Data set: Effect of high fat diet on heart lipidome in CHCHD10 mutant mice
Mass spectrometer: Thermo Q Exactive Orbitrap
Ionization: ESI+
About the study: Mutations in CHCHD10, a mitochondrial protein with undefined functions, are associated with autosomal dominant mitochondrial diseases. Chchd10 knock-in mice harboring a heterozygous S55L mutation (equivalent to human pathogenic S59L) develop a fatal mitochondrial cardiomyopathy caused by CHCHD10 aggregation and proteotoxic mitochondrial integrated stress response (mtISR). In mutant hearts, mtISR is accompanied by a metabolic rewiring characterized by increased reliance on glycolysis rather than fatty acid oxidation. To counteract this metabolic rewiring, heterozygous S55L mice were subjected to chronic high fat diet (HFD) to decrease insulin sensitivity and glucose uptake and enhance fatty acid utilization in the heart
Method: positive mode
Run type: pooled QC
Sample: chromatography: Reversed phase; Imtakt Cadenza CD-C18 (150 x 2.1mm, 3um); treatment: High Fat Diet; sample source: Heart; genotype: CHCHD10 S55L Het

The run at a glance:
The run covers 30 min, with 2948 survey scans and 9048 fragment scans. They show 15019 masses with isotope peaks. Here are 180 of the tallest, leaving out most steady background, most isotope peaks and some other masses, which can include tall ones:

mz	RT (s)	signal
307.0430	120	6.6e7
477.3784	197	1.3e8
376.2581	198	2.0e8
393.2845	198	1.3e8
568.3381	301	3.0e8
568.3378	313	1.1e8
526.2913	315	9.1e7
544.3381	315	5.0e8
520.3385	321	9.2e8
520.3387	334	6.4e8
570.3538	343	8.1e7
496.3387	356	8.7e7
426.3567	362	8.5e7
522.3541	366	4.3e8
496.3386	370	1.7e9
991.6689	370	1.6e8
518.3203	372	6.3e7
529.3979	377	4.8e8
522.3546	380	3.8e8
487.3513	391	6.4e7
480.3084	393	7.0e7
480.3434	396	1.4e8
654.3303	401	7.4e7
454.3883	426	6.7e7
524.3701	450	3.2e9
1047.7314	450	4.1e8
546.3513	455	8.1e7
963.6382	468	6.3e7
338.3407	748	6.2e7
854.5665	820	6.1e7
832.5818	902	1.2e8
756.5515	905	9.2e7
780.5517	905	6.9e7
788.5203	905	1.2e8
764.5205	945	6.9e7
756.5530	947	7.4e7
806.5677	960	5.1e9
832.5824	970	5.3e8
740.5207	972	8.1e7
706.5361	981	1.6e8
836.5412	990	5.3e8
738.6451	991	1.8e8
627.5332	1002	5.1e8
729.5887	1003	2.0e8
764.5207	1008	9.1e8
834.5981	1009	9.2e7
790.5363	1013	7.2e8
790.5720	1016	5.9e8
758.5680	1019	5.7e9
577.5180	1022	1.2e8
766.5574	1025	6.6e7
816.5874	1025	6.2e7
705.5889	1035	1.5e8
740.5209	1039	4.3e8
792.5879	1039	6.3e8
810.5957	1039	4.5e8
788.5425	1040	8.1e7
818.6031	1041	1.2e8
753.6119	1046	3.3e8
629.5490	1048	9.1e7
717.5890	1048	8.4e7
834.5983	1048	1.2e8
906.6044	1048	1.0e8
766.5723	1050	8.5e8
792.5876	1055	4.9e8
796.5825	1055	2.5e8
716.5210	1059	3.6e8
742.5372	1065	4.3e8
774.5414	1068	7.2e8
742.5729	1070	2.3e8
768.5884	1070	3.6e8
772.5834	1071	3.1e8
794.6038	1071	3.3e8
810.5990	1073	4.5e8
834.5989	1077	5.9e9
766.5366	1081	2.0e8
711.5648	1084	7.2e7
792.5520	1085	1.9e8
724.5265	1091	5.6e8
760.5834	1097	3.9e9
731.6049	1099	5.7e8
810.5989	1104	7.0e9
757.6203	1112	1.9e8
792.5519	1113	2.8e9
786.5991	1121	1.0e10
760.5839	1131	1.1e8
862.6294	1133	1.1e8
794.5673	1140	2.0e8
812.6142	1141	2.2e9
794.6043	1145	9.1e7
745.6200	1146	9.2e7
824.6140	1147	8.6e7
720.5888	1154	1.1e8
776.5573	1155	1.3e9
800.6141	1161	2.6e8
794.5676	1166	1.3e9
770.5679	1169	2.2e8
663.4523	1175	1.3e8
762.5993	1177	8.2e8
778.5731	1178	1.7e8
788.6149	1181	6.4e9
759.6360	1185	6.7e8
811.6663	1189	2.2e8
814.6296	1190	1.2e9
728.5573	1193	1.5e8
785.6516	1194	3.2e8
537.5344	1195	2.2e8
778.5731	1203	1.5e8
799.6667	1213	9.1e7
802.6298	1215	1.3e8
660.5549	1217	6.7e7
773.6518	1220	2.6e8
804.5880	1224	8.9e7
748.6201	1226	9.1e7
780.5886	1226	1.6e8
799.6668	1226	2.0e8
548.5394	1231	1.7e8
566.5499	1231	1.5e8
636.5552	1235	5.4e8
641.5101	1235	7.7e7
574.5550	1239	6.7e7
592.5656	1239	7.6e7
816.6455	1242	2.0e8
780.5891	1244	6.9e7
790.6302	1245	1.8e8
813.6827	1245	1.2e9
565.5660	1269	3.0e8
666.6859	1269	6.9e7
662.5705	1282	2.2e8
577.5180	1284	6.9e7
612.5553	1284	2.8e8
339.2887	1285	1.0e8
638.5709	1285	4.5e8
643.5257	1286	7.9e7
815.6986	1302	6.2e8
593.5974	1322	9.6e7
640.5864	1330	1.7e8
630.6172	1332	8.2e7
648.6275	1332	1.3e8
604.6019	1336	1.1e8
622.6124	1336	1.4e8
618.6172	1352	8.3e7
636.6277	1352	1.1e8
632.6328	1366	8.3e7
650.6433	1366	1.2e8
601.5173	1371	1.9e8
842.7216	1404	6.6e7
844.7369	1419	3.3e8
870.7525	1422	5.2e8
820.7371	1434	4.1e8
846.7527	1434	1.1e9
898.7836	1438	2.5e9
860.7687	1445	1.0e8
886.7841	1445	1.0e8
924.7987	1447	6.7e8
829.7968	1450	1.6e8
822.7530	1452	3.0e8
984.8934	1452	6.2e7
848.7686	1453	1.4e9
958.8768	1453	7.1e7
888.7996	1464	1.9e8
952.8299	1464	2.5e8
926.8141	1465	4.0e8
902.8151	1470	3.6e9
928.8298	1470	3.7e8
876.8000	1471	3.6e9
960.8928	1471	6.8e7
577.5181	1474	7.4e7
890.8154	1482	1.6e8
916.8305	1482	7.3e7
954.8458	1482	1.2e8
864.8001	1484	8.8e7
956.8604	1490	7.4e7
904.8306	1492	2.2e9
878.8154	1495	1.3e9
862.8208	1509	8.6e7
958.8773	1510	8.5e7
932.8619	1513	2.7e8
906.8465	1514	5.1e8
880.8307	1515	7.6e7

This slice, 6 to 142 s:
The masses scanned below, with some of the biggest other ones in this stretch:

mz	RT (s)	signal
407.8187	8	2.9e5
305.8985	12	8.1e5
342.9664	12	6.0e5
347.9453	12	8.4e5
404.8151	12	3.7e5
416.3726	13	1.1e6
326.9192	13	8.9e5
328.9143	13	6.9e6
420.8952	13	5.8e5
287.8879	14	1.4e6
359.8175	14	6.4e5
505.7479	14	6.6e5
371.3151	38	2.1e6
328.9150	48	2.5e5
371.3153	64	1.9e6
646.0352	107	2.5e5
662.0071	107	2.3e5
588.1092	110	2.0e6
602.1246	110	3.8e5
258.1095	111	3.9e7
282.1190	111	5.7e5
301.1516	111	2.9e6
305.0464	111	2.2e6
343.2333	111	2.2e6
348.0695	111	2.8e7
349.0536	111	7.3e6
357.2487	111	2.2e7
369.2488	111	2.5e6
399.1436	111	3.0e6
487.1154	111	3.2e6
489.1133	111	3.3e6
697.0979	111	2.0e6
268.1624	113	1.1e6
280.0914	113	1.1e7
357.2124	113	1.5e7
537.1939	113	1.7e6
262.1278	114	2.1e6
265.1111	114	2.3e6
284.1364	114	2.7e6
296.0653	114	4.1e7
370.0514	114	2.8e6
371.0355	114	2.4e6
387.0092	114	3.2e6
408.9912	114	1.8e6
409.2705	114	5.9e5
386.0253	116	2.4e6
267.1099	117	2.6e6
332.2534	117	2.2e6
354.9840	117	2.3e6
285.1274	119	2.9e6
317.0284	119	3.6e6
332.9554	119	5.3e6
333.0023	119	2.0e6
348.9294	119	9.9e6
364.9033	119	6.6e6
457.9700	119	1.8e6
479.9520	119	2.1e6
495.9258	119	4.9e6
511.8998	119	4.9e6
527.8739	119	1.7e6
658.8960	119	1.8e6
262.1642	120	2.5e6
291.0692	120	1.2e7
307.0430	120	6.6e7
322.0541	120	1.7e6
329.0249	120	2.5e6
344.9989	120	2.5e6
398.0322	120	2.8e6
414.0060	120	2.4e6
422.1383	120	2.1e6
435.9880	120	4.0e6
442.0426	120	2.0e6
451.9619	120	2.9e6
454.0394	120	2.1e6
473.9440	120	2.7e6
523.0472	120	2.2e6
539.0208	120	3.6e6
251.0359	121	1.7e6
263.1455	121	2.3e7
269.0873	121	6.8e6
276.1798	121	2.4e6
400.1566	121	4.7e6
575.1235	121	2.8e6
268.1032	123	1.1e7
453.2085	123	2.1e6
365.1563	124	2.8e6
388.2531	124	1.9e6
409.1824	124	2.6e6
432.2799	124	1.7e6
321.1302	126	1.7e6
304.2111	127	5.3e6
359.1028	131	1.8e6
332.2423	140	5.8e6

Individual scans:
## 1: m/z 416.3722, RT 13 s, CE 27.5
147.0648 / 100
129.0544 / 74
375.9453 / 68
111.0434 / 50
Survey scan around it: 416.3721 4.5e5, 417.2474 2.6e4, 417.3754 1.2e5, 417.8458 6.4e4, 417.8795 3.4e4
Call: Best ion formula, uncertain: C24H50NO4+.
Chance of each structure for C24H46O4 [M+NH4]+:
- 0.10 6-octadecoxy-6-oxohexanoic acid, CCCCCCCCCCCCCCCCCCOC(=O)CCCCC(=O)O
- 0.03 1-O-decyl 6-O-octan-2-yl hexanedioate, CCCCCCCCCCOC(=O)CCCCC(=O)OC(C)CCCCCC
- 0.03 1-O-decyl 6-O-(6-methylheptyl) hexanedioate, CCCCCCCCCCOC(=O)CCCCC(=O)OCCCCCC(C)C
- 0.84 something else
Peaks:
- 111.0434 C6H7O2+
- 129.0544 C6H9O3+
- 147.0648 C6H11O4+

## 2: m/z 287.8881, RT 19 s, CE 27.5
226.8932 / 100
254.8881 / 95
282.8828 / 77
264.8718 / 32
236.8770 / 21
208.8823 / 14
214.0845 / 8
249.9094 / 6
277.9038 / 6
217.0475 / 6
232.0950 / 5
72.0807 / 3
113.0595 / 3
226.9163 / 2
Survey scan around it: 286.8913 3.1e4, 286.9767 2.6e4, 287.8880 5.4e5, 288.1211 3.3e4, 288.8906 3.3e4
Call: Reads as inorganic or metal-containing ion.

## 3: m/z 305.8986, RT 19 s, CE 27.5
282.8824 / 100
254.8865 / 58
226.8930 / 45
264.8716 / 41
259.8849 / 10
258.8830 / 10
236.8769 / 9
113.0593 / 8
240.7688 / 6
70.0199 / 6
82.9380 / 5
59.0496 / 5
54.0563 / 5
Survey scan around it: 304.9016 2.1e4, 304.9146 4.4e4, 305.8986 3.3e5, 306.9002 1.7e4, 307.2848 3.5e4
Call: Reads as inorganic or metal-containing ion.

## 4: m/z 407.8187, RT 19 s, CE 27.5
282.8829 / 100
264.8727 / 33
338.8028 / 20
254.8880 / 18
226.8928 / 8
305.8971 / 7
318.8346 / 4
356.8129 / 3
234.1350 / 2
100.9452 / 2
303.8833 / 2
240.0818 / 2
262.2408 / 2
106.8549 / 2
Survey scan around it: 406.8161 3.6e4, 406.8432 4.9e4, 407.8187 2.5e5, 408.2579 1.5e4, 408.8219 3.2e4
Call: Reads as inorganic or metal-containing ion.

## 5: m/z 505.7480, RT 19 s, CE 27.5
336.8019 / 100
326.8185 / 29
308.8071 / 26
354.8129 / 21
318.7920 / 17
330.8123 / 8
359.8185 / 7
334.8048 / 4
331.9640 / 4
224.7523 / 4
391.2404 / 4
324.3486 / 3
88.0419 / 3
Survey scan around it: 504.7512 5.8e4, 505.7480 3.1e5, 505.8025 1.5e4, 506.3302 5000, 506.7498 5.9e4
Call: Reads as inorganic or metal-containing ion.

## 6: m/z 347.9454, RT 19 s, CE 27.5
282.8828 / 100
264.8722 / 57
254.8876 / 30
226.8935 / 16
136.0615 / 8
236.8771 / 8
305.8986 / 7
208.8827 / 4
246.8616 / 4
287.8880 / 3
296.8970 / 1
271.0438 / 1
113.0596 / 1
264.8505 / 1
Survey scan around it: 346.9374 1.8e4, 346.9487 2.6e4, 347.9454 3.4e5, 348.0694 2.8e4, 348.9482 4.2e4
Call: Reads as inorganic or metal-containing ion.

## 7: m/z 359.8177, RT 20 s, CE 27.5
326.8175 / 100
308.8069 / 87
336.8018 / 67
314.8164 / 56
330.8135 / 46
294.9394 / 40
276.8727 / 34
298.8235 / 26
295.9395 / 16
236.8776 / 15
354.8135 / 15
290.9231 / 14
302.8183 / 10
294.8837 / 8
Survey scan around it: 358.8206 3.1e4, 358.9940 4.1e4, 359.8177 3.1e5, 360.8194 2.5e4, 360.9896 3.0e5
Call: Reads as inorganic or metal-containing ion.

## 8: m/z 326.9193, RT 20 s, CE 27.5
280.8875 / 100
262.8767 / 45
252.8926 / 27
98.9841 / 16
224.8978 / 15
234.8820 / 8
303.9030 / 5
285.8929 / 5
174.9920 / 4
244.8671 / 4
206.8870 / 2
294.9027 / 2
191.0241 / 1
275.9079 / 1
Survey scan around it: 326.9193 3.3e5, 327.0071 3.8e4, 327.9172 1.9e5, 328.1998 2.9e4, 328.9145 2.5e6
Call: Reads as inorganic or metal-containing ion.

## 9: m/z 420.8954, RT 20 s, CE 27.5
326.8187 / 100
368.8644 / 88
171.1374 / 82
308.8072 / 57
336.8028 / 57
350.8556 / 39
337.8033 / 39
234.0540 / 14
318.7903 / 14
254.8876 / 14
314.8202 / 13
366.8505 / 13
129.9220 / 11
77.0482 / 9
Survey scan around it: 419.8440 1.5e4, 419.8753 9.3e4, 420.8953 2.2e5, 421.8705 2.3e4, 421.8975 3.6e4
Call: Reads as inorganic or metal-containing ion.

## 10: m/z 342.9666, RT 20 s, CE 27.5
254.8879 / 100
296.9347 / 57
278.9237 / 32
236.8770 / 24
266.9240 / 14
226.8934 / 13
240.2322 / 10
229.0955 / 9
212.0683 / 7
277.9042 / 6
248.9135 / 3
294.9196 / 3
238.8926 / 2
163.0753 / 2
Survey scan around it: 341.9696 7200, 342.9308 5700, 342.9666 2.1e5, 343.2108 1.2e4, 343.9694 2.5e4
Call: Reads as inorganic or metal-containing ion.

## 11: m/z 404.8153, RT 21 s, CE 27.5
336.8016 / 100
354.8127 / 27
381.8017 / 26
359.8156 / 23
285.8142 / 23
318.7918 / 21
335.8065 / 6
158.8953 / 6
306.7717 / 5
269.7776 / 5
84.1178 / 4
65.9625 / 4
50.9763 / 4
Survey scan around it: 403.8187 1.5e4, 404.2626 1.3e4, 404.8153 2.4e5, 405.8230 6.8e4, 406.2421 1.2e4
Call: Reads as inorganic or metal-containing ion.

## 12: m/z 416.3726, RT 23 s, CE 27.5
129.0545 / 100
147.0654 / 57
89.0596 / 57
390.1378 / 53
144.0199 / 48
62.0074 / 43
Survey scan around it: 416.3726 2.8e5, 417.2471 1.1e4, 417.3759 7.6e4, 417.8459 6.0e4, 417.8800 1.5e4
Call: Best ion formula, uncertain: C24H50NO4+. This scan alone may not settle the call.
Peaks:
- 129.0545 C6H9O3+
- 147.0654 C6H11O4+

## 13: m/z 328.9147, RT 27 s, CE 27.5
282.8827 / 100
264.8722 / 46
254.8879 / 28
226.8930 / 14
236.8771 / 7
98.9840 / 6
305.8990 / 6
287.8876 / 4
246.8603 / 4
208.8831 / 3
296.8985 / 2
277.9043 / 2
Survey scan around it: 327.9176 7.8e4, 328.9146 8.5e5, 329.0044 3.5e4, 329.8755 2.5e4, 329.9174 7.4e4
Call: Reads as inorganic or metal-containing ion.

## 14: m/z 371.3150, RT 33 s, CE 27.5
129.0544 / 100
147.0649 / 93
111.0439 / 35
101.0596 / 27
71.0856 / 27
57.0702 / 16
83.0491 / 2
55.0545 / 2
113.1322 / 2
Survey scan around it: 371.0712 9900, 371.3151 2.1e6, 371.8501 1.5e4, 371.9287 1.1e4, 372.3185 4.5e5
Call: Level 2: Di(2-ethylhexyl) adipate | C22H42O4 | [M+H]+ | CCCCC(CC)COC(=O)CCCCC(=O)OCC(CC)CCCC Regioisomers cannot be ruled out by MS2.
Peaks:
- 55.0545 C4H7+
- 57.0702 C4H9+ (*CCCC)
- 71.0856 C5H11+
- 101.0596 C5H9O2+
- 111.0439 C6H7O2+
- 129.0544 C6H9O3+
- 147.0649 C6H11O4+

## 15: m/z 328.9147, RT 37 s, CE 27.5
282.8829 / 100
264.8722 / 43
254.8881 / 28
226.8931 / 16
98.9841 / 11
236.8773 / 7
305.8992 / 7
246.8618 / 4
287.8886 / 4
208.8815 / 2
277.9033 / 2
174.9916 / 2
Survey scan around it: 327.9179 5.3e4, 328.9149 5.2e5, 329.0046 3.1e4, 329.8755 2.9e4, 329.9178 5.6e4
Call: Reads as inorganic or metal-containing ion.

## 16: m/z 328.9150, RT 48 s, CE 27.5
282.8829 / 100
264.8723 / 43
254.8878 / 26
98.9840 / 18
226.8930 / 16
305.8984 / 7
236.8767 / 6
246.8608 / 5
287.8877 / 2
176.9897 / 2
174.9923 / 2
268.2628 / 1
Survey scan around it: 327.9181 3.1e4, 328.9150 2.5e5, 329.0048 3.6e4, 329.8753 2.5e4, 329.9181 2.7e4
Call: Reads as inorganic or metal-containing ion.

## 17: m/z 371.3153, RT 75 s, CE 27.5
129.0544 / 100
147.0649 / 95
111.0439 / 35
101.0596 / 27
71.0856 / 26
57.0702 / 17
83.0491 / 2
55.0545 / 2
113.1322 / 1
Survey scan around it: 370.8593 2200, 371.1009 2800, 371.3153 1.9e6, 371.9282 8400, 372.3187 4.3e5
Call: Neutral formula C22H42O4 ([M+H]+); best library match Di(2-ethylhexyl) adipate, SMILES CCCCC(CC)COC(=O)CCCCC(=O)OCC(CC)CCCC.
Peaks:
- 55.0545 C4H7+
- 57.0702 C4H9+ (*CCCC)
- 71.0856 C5H11+
- 101.0596 C5H9O2+
- 111.0439 C6H7O2+
- 129.0544 C6H9O3+
- 147.0649 C6H11O4+

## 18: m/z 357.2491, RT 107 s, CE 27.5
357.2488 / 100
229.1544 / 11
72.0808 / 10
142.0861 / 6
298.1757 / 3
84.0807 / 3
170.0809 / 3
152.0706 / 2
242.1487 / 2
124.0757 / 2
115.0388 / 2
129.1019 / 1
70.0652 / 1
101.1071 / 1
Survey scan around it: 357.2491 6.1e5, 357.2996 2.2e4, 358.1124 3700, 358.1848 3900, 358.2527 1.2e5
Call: Likely formula C17H32N4O4 ([M+H]+, ion C17H33N4O4+). The call may need more than this one scan.
Peaks:
- 70.0652 C4H8N+
- 72.0808 C4H10N+
- 84.0807 C5H10N+
- 101.1071 C5H13N2+
- 115.0388 C5H7O3+
- 124.0757 C7H10NO+
- 129.1019 C6H13N2O+
- 142.0861 C7H12NO2+
- 152.0706 C8H10NO2+
- 170.0809 C8H12NO3+
- 229.1544 C11H21N2O3+
- 242.1487 C11H20N3O3+
- 298.1757 C14H24N3O4+
- 357.2488 C17H33N4O4+ precursor

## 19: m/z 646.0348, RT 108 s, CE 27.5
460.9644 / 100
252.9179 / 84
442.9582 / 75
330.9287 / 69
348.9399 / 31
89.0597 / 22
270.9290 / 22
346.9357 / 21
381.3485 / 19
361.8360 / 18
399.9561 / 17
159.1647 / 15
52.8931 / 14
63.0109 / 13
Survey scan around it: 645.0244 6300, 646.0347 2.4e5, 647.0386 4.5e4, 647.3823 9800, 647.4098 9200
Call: Reads as inorganic or metal-containing ion.

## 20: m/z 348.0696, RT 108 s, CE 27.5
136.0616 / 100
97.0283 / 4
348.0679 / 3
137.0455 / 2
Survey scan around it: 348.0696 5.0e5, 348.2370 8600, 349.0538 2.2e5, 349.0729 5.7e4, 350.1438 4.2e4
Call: [M+H]+ of C10H14N5O7P; best candidate, uncertain: adenosine 5'-monophosphate, Nc1ncnc2c1ncn2C1OC(COP(=O)(O)O)C(O)C1O.
Chance of each structure for C10H14N5O7P [M+H]+:
- 0.58 adenosine 5'-monophosphate, Nc1ncnc2c1ncn2C1OC(COP(=O)(O)O)C(O)C1O
- 0.03 3'-AMP, Nc1ncnc2c1ncn2C1OC(CO)C(OP(=O)(O)O)C1O
- 0.39 something else
Peaks:
- 136.0616 C5H6N5+
- 348.0679 C10H15N5O7P+ precursor

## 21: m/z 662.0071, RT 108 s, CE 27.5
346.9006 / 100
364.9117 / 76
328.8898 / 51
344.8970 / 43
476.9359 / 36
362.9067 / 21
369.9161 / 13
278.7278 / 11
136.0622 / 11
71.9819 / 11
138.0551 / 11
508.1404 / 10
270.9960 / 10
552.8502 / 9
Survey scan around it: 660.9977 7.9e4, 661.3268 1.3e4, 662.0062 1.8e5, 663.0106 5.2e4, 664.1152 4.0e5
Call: Reads as inorganic or metal-containing ion.

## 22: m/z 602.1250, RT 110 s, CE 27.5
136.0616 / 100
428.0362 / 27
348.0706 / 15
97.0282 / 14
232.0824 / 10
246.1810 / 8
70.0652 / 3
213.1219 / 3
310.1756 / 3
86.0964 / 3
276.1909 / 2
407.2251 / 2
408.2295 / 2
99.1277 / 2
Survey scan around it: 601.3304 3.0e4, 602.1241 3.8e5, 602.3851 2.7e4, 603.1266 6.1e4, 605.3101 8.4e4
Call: Likely formula C18H29N5O14P2 ([M+H]+, ion C18H30N5O14P2+).
Chance of each structure for C18H29N5O14P2 [M+H]+:
- 0.13 CC(C)OC1OC(COP(=O)(O)OP(=O)(O)OCC2OC(n3cnc4c(N)ncnc43)C(O)C2O)C(O)C1O
- 0.04 CCCOC1OC(COP(=O)(O)OP(=O)(O)OCC2OC(n3cnc4c(N)ncnc43)C(O)C2O)C(O)C1O
- 0.83 something else
Peaks:
- 97.0282 C5H5O2+
- 136.0616 C5H6N5+
- 232.0824 C10H10N5O2+
- 246.1810 C11H24N3O3+

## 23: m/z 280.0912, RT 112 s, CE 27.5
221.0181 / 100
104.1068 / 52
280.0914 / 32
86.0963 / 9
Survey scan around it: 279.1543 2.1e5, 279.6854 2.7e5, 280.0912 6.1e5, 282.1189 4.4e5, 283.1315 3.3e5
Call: [M+Na]+ of C8H20NO6P: Glycero-3-phosphocholine, C[N+](C)(C)CCOP(=O)([O-])OCC(O)CO. Class: Glycerophospholipids.
Chance of each structure for C8H20NO6P [M+Na]+:
- 0.98 Glycero-3-phosphocholine, C[N+](C)(C)CCOP(=O)([O-])OCC(O)CO
- 0.02 something else
Peaks:
- 86.0963 C5H12N+
- 104.1068 C5H14NO+ choline
- 221.0181 C5H11NaO6P+ (*CCOP(=O)([O-])OCC(O)CO)
- 280.0914 C8H20NNaO6P+ precursor

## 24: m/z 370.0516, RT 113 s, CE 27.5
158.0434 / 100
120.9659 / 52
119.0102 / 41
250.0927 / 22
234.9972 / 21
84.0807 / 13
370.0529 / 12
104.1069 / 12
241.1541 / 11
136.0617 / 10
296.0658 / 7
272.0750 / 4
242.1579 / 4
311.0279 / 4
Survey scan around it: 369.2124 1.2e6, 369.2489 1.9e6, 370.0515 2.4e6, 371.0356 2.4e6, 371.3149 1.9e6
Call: C10H14N5O7P, seen as [M+Na]+. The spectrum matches adenosine 5'-monophosphate, Nc1ncnc2c1ncn2C1OC(COP(=O)(O)O)C(O)C1O (MSI level 2).
Peaks:
- 119.0102 C5H4NaO2+
- 136.0617 C5H6N5+ protonated adenine
- 158.0434 C5H5N5Na+
- 234.9972 C5H9NaO7P+
- 370.0529 C10H14N5NaO7P+ precursor

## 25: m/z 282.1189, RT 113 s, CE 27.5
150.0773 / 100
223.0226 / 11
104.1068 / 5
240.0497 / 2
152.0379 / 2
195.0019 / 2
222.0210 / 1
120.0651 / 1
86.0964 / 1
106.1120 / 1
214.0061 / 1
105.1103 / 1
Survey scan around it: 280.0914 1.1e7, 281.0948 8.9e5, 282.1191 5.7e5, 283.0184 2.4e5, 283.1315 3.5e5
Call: Ion formula C11H16N5O4+; adduct and structure open.
Peaks:
- 150.0773 C6H8N5+

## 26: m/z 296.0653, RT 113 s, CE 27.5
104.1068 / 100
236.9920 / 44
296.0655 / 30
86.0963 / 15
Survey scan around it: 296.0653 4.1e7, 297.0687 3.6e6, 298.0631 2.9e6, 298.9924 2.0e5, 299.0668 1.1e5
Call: Comes out with scan 23, and the two masses fit one molecule, C8H20NO6P, as [M+Na]+ there and [M+K]+ here. [M+K]+ of C8H20NO6P: Glycero-3-phosphocholine, C[N+](C)(C)CCOP(=O)([O-])OCC(O)CO.
Chance of each structure for C8H20NO6P [M+K]+:
- 0.95 Glycero-3-phosphocholine, C[N+](C)(C)CCOP(=O)([O-])OCC(O)CO
- 0.05 something else
Peaks:
- 86.0963 C5H12N+
- 104.1068 C5H14NO+ choline
- 236.9920 C5H11KO6P+ (*CCOP(=O)([O-])OCC(O)CO)
- 296.0655 C8H20KNO6P+ precursor

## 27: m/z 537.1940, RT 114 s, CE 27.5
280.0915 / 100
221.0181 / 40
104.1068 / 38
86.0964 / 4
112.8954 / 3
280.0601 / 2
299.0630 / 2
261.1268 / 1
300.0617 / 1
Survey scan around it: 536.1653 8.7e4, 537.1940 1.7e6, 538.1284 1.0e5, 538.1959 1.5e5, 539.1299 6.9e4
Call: Elutes with scan 23, and the two masses fit one molecule, C8H20NO6P, as [M+Na]+ there and [2M+Na]+ here. So this ion is probably C16H40N2NaO12P2+.
Peaks:
- 104.1068 C5H14NO+
- 280.0915 C8H20NNaO6P+

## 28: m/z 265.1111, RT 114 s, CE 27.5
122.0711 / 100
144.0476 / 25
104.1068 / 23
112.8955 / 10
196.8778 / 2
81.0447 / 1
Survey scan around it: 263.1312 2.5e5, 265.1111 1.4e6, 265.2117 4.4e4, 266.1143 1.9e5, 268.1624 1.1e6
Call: Ion formula C12H17N4OS+; adduct and structure open.
Peaks:
- 122.0711 C6H8N3+
- 144.0476 C6H10NOS+

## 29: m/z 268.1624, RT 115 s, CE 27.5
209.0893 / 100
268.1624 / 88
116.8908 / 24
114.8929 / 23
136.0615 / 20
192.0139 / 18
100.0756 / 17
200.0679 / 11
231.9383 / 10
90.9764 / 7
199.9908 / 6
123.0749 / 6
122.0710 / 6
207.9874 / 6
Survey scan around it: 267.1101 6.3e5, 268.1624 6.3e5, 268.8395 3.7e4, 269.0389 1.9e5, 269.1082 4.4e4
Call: Precursor loses C3H9N to 209.0893. By mass alone: 100.0756 C5H10NO+. Formula: undetermined. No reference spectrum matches.

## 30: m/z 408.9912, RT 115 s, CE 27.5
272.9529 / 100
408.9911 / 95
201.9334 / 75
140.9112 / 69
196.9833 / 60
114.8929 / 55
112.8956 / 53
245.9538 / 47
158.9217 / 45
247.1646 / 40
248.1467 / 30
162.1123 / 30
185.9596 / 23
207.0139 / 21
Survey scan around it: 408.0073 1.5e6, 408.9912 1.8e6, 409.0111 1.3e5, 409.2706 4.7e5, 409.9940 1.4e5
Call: Best ion formula, uncertain: C10H12KN4NaO8P+. Another ion of the same compound would help confirm this.

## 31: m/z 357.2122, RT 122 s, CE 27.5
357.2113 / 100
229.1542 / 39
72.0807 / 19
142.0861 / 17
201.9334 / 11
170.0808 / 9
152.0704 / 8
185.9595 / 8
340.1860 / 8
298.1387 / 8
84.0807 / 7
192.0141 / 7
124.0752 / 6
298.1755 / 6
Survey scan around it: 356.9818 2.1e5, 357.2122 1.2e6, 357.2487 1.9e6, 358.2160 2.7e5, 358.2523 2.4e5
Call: Best ion formula, uncertain: C16H29N4O5+. The spectrum may be mixed.
Peaks:
- 72.0807 C4H10N+
- 84.0807 C5H10N+
- 124.0752 C7H10NO+
- 142.0861 C7H12NO2+
- 152.0704 C8H10NO2+
- 170.0808 C8H12NO3+
- 229.1542 C11H21N2O3+
- 298.1387 C13H20N3O5+
- 298.1755 C14H24N3O4+
- 340.1860 C16H26N3O5+
- 357.2113 C16H29N4O5+ precursor

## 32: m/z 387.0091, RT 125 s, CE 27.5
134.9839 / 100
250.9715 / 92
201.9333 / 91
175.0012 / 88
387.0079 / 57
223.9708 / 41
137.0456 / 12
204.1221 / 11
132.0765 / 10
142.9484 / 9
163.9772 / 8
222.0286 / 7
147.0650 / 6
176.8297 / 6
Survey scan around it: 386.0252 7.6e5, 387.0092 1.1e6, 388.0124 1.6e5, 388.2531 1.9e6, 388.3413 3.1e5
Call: [M+K]+ of C10H13N4O8P; best candidate, uncertain: Inosine-5'-monophosphate, O=c1nc[nH]c2c1ncn2C1OC(COP(=O)(O)O)C(O)C1O.
Chance of each structure for C10H13N4O8P [M+K]+:
- 0.63 Inosine-5'-monophosphate, O=c1nc[nH]c2c1ncn2C1OC(COP(=O)(O)O)C(O)C1O
- 0.37 something else
Peaks:
- 132.0765 C4H10N3O2+
- 137.0456 C5H5N4O+
- 147.0650 C6H11O4+
- 250.9715 C5H9KO7P+
- 387.0079 C10H13KN4O8P+ precursor

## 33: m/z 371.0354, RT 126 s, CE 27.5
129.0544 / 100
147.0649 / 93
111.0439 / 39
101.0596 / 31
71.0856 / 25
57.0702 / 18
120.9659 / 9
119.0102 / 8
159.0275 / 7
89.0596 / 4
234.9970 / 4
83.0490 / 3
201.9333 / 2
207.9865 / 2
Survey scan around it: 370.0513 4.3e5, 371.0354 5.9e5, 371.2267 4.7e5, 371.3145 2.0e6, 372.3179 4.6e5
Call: Comes out with scan 32, and together they fit one molecule, C10H13N4O8P, as [M+K]+ there and [M+Na]+ here. Going by this scan only: Likely magnesium adduct ion: MgC15H11N2O8+. The spectrum may be mixed.

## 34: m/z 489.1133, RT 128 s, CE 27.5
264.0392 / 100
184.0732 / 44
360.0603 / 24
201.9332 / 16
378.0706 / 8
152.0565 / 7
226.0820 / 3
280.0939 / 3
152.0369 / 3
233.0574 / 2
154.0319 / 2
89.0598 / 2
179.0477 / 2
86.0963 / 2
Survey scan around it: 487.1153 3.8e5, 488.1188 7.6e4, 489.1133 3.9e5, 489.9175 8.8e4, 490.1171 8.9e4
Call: Citicoline, C14H26N4O11P2, [M+H]+, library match (level 2). SMILES C[N+](C)(C)CCOP(=O)(O)OP(=O)([O-])OCC1OC(n2ccc(=N)nc2O)C(O)C1O Stereochemistry is not determined.
Peaks:
- 226.0820 C9H12N3O4+ (*CC1OC(n2ccc(=N)nc2O)C(O)C1O)
- 280.0939 C10H19NO6P+
- 360.0603 C10H20NO9P2+

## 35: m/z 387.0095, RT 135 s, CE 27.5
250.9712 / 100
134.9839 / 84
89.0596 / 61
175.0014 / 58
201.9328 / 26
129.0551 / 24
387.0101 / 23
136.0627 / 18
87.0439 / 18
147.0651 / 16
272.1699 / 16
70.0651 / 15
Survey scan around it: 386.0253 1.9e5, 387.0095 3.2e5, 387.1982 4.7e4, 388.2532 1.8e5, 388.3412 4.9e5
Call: [M+K]+ of C10H13N4O8P; best candidate, uncertain: Inosine-5'-monophosphate, O=c1nc[nH]c2c1ncn2C1OC(COP(=O)(O)O)C(O)C1O. Class: Purine nucleotides.
Chance of each structure for C10H13N4O8P [M+K]+:
- 0.64 Inosine-5'-monophosphate, O=c1nc[nH]c2c1ncn2C1OC(COP(=O)(O)O)C(O)C1O
- 0.36 something else
Peaks:
- 70.0651 C4H8N+
- 87.0439 C4H7O2+
- 89.0596 C4H9O2+
- 129.0551 C6H9O3+
- 147.0651 C6H11O4+
- 250.9712 C5H9KO7P+
- 387.0101 C10H13KN4O8P+ precursor

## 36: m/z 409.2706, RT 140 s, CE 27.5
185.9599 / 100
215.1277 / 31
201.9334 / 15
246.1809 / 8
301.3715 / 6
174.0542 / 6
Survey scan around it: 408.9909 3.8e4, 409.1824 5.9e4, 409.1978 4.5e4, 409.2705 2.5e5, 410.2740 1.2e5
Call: Ion formula C22H42KO4+; adduct and structure open. Another ion of the same compound would help confirm this.

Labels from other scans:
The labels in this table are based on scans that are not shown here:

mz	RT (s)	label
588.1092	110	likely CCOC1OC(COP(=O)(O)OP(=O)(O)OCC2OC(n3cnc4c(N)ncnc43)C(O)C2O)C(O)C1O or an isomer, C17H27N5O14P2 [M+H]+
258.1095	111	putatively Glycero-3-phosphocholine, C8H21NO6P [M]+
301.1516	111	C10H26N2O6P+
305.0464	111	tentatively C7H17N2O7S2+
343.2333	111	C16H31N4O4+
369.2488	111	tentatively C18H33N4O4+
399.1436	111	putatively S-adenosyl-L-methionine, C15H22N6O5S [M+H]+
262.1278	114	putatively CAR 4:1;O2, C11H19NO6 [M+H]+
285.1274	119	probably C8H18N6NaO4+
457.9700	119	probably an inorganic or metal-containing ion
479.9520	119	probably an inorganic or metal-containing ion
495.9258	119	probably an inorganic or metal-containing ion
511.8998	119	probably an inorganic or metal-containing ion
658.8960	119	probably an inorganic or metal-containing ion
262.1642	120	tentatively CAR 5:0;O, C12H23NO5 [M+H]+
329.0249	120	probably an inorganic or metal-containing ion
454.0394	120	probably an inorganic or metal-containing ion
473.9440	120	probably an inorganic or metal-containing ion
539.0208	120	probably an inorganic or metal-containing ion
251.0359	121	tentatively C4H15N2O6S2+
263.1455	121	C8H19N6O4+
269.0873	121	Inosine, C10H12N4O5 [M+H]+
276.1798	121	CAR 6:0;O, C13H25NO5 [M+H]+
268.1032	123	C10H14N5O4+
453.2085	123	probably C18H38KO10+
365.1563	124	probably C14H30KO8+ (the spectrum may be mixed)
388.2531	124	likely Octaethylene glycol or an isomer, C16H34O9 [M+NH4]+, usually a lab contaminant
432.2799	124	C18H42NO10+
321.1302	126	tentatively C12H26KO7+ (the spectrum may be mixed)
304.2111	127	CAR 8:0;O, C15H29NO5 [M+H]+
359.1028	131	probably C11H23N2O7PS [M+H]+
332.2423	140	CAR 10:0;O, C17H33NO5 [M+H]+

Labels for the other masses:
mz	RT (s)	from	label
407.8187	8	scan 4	probably an inorganic or metal-containing ion
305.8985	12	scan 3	probably an inorganic or metal-containing ion
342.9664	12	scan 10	probably an inorganic or metal-containing ion
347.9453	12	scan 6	probably an inorganic or metal-containing ion
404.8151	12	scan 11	probably an inorganic or metal-containing ion
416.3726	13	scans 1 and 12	tentatively C24H50NO4+
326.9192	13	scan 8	probably an inorganic or metal-containing ion
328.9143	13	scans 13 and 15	probably an inorganic or metal-containing ion
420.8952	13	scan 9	probably an inorganic or metal-containing ion
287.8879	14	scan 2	probably an inorganic or metal-containing ion
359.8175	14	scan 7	probably an inorganic or metal-containing ion
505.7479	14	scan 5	probably an inorganic or metal-containing ion
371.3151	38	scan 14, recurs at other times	putatively Di(2-ethylhexyl) adipate, C22H42O4 [M+H]+, usually a lab contaminant (perhaps background, or a peak's tail)
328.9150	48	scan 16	probably an inorganic or metal-containing ion
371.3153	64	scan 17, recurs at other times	putatively Di(2-ethylhexyl) adipate, C22H42O4 [M+H]+, usually a lab contaminant (perhaps background, or a peak's tail)
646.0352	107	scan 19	probably an inorganic or metal-containing ion
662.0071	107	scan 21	probably an inorganic or metal-containing ion
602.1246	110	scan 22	probably C18H29N5O14P2 [M+H]+
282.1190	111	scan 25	C11H16N5O4+
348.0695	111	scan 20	tentatively adenosine 5'-monophosphate, C10H14N5O7P [M+H]+
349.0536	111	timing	probably [M+H]+ of the molecule that gives 387.0092 (tentatively Inosine-5'-monophosphate)
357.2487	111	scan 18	probably C17H32N4O4 [M+H]+
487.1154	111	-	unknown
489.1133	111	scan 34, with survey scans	probably an isotope peak of 487.1154, and not the ion that its scan alone suggests
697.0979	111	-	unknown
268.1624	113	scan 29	unknown
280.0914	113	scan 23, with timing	probably [M+Na]+ of the molecule that gives 296.0653 (Glycero-3-phosphocholine)
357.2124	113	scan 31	tentatively C16H29N4O5+ (the spectrum may be mixed)
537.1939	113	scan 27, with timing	probably [2M+Na]+ of the molecule that gives 296.0653 (Glycero-3-phosphocholine)
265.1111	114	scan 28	C12H17N4OS+
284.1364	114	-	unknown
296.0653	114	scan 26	Glycero-3-phosphocholine, C8H20NO6P [M+K]+
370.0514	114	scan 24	putatively adenosine 5'-monophosphate, C10H14N5O7P [M+Na]+
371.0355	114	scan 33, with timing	probably [M+Na]+ of the molecule that gives 387.0092 (tentatively Inosine-5'-monophosphate)
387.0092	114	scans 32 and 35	tentatively Inosine-5'-monophosphate, C10H13N4O8P [M+K]+
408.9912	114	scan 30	tentatively C10H12KN4NaO8P+
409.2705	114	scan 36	probably C22H42KO4+
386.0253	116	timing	probably [M+K]+ of the molecule that gives 370.0514 (putatively adenosine 5'-monophosphate)
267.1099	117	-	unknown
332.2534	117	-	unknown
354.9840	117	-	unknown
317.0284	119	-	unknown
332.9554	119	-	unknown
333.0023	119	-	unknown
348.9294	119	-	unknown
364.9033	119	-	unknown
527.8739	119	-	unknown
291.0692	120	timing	probably [M+Na]+ of the molecule that gives 269.0873 (Inosine)
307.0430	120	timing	probably [M+K]+ of the molecule that gives 269.0873 (Inosine)
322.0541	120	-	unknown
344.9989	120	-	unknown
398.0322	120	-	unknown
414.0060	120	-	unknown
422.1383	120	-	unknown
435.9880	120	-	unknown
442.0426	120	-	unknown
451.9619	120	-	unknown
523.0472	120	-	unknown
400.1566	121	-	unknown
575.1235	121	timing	probably [2M+K]+ of the molecule that gives 269.0873 (Inosine)
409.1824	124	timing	probably [M+K]+ of the molecule that gives 388.2531 (likely Octaethylene glycol or an isomer), usually a lab contaminant

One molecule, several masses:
- At 114 s, 3 masses probably come from one molecule, Glycero-3-phosphocholine (C8H20NO6P): 296.0653 [M+K]+, 280.0914 [M+Na]+ and 537.1939 [2M+Na]+.
- At 114 s, 2 masses probably come from one molecule, putatively adenosine 5'-monophosphate (C10H14N5O7P): 370.0514 [M+Na]+ and 386.0253 [M+K]+.
- At 114 s, 3 masses probably come from one molecule, tentatively Inosine-5'-monophosphate (C10H13N4O8P): 387.0092 [M+K]+, 349.0536 [M+H]+ and 371.0355 [M+Na]+.
- At 121 s, 4 masses probably come from one molecule, Inosine (C10H12N4O5): 269.0873 [M+H]+, 291.0692 [M+Na]+, 307.0430 [M+K]+ and 575.1235 [2M+K]+.
- At 124 s, 2 masses probably come from one molecule, likely Octaethylene glycol or an isomer (C16H34O9), usually a lab contaminant: 388.2531 [M+NH4]+ and 409.1824 [M+K]+.